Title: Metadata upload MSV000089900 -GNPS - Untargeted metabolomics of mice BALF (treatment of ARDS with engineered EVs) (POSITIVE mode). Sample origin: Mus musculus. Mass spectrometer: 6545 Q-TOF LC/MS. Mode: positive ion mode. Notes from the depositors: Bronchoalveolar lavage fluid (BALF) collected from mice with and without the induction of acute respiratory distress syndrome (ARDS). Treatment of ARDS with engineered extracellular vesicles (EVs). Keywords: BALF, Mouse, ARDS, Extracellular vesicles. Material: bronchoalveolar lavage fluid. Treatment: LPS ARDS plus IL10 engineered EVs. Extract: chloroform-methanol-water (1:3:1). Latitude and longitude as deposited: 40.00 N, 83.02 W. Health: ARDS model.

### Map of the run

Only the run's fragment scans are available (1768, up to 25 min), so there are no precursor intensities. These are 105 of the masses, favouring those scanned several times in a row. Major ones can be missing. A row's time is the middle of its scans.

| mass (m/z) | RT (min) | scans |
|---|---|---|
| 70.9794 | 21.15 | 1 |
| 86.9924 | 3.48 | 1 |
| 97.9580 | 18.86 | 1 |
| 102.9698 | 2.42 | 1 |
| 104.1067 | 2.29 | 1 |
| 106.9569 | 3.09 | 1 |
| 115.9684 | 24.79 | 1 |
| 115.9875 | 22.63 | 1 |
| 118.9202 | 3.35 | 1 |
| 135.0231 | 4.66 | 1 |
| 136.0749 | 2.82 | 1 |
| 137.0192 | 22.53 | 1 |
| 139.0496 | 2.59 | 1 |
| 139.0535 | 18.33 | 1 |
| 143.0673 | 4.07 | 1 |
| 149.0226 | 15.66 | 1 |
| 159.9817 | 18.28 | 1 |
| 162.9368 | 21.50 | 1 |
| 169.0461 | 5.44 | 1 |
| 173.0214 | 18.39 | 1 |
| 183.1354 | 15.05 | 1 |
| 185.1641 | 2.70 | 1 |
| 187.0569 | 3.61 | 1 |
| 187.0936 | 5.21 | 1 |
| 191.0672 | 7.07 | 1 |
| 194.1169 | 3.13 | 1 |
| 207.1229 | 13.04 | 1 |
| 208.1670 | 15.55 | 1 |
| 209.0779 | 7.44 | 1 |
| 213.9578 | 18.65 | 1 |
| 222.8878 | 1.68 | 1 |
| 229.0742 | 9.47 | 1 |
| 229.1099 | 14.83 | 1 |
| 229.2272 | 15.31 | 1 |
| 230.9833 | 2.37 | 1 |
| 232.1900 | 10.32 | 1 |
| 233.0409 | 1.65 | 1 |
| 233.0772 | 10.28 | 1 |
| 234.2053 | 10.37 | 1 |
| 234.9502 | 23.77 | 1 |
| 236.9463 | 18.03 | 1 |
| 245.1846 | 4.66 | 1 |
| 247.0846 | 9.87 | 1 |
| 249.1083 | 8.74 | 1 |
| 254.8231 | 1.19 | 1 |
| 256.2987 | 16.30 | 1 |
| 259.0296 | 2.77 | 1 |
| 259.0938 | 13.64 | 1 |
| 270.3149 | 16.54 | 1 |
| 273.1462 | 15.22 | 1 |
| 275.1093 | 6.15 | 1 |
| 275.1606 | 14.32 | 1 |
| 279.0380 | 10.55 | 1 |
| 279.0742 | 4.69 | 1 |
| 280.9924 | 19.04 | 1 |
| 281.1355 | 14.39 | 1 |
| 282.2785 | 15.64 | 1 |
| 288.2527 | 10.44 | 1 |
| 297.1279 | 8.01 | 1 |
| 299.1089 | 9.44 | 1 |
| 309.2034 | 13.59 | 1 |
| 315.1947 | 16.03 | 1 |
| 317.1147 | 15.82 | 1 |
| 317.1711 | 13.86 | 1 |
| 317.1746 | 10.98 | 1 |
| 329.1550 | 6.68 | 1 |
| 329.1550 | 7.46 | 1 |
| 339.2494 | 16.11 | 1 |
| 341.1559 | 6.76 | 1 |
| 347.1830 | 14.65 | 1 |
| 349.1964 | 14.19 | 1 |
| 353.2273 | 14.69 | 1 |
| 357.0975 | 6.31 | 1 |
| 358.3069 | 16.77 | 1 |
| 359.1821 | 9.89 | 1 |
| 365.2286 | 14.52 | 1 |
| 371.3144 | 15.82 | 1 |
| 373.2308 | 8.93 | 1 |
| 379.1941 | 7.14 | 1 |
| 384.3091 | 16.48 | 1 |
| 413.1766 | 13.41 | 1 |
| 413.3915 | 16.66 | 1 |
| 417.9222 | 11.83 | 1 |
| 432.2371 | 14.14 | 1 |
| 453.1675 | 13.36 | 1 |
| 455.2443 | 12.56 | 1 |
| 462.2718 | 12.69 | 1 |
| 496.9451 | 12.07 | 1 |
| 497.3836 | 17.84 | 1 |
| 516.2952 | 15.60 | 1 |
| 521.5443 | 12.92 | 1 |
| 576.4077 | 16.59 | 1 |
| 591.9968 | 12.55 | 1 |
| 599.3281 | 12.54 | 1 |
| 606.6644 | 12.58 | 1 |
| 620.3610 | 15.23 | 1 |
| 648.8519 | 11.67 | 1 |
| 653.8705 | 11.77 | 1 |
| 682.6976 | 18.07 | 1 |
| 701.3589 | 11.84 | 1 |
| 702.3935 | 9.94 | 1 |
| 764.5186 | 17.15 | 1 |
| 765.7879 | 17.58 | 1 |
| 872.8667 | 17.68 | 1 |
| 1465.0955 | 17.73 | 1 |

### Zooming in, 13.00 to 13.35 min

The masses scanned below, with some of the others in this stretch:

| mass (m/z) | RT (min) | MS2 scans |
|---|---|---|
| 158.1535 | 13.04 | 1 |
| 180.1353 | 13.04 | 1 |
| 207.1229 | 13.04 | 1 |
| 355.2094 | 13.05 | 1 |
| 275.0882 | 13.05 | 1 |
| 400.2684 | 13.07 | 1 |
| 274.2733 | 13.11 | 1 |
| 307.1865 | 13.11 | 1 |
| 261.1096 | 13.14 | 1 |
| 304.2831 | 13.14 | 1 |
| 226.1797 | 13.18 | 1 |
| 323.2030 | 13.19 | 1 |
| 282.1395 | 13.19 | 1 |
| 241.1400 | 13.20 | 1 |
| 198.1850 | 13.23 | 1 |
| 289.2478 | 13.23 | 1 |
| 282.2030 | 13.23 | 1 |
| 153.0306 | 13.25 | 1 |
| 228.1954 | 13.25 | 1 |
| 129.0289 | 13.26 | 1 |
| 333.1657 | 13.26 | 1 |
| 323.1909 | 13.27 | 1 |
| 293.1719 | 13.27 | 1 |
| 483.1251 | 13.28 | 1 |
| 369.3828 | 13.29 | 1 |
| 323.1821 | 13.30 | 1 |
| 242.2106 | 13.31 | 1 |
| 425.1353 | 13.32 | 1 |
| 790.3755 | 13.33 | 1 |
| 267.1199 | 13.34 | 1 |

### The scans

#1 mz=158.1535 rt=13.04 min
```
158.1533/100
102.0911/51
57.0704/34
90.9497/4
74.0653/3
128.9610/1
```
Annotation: Likely formula C9H19NO ([M+H]+, ion C9H20NO+).
Assigned peaks: 57.0704 = C4H9+ (loss of C5H11NO); 102.0911 = C5H12NO+ (loss of C4H8); 158.1533 = precursor
Structure candidates for C9H19NO [M+H]+, most likely first: N,N-dibutylformamide, CCCCN(C=O)CCCC, p=42%; N-tert-butyl-2,2-dimethylpropanamide, CC(C)(C)NC(=O)C(C)(C)C, p=8%; other, p=50%

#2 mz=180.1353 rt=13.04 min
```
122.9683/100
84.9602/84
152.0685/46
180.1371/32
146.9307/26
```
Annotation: Appears at about the same time as scan 1, and the two masses fit one molecule, C9H19NO, as [M+H]+ there and [M+Na]+ here. The ion is then C9H19NNaO+.

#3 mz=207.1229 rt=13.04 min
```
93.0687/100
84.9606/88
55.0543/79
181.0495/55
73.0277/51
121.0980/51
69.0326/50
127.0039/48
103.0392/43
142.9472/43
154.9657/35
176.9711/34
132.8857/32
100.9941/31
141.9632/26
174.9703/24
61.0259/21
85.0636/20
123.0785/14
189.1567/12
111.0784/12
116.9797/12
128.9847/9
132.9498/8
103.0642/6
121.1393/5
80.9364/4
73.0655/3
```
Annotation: Tentative composition C9H19O5+. Much of the strong signal is not assigned to this ion.

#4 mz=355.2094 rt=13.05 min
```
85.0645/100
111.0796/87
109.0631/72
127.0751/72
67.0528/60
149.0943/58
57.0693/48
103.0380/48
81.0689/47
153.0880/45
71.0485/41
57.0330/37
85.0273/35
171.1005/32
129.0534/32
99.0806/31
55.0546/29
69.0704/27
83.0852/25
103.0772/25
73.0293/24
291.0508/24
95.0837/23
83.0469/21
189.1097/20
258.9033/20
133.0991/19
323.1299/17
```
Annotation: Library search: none. Formula candidates: C19H31O6+ 0.16.

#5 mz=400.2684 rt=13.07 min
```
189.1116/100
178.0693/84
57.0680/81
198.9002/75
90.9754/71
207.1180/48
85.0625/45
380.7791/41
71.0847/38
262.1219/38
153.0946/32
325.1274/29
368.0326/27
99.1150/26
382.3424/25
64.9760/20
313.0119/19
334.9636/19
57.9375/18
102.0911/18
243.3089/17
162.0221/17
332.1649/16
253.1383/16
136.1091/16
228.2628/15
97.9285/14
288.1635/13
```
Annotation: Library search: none. Formula: undetermined.

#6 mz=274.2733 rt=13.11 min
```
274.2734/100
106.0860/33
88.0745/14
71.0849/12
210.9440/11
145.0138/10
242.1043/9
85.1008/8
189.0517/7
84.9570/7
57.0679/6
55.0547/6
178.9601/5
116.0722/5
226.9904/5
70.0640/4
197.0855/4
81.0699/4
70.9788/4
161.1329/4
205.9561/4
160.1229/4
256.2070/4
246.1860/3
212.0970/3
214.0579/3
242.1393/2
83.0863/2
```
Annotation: Tentative composition C16H36NO2+.
Assigned peaks: 55.0547 = C4H7+; 57.0679 = C4H9+; 70.0640 = C4H8N+; 71.0849 = C5H11+; 81.0699 = C6H9+; 83.0863 = C6H11+; 85.1008 = C6H13+ (loss of C10H23NO2); 88.0745 = C4H10NO+ (loss of C12H26O); 106.0860 = C4H12NO2+ (loss of C12H24); 274.2734 = precursor

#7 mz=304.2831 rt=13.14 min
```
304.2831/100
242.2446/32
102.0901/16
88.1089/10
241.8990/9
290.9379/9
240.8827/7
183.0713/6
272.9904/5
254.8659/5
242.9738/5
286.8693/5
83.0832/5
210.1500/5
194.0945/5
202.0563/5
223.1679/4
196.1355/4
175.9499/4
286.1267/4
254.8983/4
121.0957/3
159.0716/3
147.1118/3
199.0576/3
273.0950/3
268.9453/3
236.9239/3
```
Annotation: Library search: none. Formula: undetermined.

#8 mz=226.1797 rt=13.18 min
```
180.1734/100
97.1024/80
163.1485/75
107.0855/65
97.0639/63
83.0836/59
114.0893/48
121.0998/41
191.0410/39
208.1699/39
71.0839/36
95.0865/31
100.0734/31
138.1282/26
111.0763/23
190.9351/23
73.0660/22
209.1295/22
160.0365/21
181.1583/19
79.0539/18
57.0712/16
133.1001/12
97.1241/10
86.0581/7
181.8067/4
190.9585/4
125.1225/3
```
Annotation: The ion is C13H24NO2+.
Assigned peaks: 57.0712 = C4H9+ (loss of C9H15NO2); 71.0839 = C5H11+ (loss of C8H13NO2); 73.0660 = C4H9O+ (loss of C9H15NO); 79.0539 = C6H7+ (loss of C7H17NO2); 83.0836 = C6H11+ (loss of C7H13NO2); 86.0581 = C4H8NO+ (loss of C9H16O); 95.0865 = C7H11+ (loss of C6H13NO2); 97.0639 = C6H9O+ (loss of C7H15NO); 97.1024 = C7H13+ (loss of C6H11NO2); 100.0734 = C5H10NO+ (loss of C8H14O); 107.0855 = C8H11+ (loss of C5H13NO2); 114.0893 = C6H12NO+ (loss of C7H12O); 121.0998 = C9H13+ (loss of C4H11NO2); 133.1001 = C10H13+; 138.1282 = C9H16N+ (loss of C4H8O2); 163.1485 = C12H19+ (loss of CH5NO2); 180.1734 = C12H22N+ (loss of CH2O2); 181.1583 = C12H21O+ (loss of CH3NO); 208.1699 = C13H22NO+ (loss of H2O)

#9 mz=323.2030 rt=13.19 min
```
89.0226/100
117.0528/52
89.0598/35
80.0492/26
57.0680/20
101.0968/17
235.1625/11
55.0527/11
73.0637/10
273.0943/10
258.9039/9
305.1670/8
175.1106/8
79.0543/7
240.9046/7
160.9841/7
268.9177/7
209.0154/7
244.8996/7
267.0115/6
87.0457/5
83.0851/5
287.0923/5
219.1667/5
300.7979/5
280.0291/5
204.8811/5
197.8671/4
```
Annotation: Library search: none. Formula: undetermined.

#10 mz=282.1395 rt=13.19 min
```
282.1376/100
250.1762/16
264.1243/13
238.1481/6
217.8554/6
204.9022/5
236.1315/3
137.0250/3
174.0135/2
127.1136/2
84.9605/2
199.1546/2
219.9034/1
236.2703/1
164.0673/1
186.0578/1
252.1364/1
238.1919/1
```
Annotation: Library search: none. Formula: undetermined. Mass differences fit CO2 to 238.1481, CH2O2 to 236.1315.

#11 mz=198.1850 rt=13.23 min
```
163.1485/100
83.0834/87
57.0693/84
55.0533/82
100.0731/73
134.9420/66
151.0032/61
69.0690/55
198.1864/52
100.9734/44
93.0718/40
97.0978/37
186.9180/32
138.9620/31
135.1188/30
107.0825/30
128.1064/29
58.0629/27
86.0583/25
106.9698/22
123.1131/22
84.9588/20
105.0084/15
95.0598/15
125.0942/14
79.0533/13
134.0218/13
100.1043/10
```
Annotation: Likely formula C12H23NO ([M+H]+, ion C12H24NO+).

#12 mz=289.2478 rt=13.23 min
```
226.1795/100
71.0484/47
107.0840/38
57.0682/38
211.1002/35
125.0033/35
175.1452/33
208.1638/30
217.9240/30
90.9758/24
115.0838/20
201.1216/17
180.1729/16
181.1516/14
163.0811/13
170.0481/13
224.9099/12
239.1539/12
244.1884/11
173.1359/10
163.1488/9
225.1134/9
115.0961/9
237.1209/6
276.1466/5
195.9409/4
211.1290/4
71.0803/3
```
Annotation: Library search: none. Formula candidates: C15H33N2O3+ 0.13. Mass differences fit C2H7N to 244.1884.

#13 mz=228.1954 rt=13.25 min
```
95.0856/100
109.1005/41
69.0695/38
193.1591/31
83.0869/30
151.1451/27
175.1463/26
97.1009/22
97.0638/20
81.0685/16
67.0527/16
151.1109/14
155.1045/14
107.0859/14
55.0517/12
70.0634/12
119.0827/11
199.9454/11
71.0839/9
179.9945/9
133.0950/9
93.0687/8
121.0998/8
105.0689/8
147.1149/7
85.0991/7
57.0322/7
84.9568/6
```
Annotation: The ion is C13H26NO2+. A better scan would help confirm this.
Assigned peaks: 57.0322 = C3H5O+ (loss of C10H21NO); 67.0527 = C5H7+ (loss of C8H19NO2); 69.0695 = C5H9+ (loss of C8H17NO2); 70.0634 = C4H8N+ (loss of C9H18O2); 71.0839 = C5H11+ (loss of C8H15NO2); 81.0685 = C6H9+ (loss of C7H17NO2); 83.0869 = C6H11+ (loss of C7H15NO2); 85.0991 = C6H13+ (loss of C7H13NO2); 93.0687 = C7H9+; 95.0856 = C7H11+ (loss of C6H15NO2); 97.0638 = C6H9O+ (loss of C7H17NO); 97.1009 = C7H13+ (loss of C6H13NO2); 105.0689 = C8H9+; 107.0859 = C8H11+; 109.1005 = C8H13+ (loss of C5H13NO2); 121.0998 = C9H13+; 147.1149 = C11H15+; 151.1109 = C10H15O+; 155.1045 = C9H15O2+ (loss of C4H11N); 175.1463 = C13H19+ (loss of 2 H2O + NH3); 193.1591 = C13H21O+ (loss of H2O + NH3)

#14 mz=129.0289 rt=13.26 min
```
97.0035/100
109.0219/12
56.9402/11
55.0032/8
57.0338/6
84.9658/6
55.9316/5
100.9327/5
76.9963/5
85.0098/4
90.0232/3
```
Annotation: Tentative composition C4H5N2O3+.
Assigned peaks: 57.0338 = C3H5O+ (loss of CN2O2); 97.0035 = C3HN2O2+ (loss of CH4O)

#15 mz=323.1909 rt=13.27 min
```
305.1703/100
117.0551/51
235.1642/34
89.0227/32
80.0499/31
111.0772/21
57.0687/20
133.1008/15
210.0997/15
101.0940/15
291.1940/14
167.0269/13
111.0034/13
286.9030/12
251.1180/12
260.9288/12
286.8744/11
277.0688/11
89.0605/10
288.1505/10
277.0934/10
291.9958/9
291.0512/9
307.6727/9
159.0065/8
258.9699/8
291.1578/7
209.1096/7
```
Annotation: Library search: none. Formula: undetermined. Mass differences fit H2O + NH3 to 288.1505.

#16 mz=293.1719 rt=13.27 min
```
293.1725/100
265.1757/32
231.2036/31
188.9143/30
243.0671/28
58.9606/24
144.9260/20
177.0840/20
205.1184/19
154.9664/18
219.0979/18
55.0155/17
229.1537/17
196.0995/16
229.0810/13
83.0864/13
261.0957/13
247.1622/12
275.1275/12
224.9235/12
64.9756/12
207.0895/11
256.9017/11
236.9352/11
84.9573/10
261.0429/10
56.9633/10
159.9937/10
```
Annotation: Tentative composition C17H25O4+. A better scan would help confirm this. Much of the strong signal is not assigned to this ion.

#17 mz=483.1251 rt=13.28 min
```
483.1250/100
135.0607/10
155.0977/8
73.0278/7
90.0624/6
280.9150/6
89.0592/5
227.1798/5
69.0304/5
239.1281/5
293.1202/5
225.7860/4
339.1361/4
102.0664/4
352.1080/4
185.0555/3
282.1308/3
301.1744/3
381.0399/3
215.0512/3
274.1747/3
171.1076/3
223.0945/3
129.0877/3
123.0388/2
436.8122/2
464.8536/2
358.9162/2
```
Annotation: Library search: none. Formula: undetermined.

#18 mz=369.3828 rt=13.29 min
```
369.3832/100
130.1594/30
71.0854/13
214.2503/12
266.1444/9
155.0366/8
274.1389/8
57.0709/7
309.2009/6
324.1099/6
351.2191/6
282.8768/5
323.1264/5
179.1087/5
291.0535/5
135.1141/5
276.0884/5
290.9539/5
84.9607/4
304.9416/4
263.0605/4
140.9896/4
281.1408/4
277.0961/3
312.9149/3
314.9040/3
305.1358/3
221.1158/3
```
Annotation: The ion is C23H49N2O+. A better scan would help confirm this.

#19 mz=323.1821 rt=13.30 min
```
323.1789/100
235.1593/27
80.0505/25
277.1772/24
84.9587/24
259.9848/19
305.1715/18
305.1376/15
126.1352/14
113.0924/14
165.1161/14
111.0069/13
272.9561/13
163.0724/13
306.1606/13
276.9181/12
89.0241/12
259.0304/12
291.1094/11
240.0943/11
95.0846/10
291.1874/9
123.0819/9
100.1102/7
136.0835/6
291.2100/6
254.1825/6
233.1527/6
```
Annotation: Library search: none. Formula: undetermined. Mass differences fit H2O to 305.1715.

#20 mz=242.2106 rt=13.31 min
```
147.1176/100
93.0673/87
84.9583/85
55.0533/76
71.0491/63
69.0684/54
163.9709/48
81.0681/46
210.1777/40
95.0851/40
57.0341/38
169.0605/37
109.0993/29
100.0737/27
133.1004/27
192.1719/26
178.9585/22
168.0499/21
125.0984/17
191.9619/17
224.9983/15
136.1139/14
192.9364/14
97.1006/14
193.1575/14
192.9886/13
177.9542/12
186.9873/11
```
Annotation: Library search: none. Formula: undetermined.

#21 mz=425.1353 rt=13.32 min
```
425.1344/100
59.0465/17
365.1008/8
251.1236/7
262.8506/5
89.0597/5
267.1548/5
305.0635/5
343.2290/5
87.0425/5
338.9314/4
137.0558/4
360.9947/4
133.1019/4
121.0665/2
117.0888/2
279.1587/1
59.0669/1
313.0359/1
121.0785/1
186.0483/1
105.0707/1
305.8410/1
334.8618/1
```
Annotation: Tentative composition C22H26KO6+. Another ion of the same compound would help confirm this.

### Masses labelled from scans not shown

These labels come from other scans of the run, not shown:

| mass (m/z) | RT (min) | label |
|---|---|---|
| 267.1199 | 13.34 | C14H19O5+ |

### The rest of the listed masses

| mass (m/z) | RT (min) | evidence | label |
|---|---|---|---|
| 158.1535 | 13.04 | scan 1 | probably C9H19NO [M+H]+ |
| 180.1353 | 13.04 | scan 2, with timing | probably [M+Na]+ of the molecule that gives 158.1535 (C9H19NO) |
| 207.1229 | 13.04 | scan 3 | tentatively C9H19O5+ (the spectrum may be mixed) |
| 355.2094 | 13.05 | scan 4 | no label |
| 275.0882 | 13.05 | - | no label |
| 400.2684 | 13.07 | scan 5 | no label |
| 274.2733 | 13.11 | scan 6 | tentatively C16H36NO2+ |
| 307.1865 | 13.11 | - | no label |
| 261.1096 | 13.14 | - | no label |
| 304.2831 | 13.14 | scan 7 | no label |
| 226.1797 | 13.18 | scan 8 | C13H24NO2+ |
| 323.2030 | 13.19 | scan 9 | no label |
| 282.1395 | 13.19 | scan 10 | no label |
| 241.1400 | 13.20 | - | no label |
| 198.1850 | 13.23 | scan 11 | probably C12H23NO [M+H]+ |
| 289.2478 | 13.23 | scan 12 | no label |
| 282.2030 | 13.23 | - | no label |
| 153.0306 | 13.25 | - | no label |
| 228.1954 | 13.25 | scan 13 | probably C13H26NO2+ |
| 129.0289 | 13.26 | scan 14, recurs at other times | tentatively C4H5N2O3+ (perhaps background, or a peak's tail) |
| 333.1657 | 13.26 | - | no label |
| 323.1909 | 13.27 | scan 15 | no label |
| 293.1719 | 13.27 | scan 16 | tentatively C17H25O4+ (the spectrum may be mixed) |
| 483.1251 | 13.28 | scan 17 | no label |
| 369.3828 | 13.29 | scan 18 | probably C23H49N2O+ |
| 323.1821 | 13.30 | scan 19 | no label |
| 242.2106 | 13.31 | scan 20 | no label |
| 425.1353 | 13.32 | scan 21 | tentatively C22H26KO6+ |
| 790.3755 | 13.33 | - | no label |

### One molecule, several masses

- At 13.04 min, 2 masses probably come from one molecule, C9H19NO: 158.1535 [M+H]+ and 180.1353 [M+Na]+.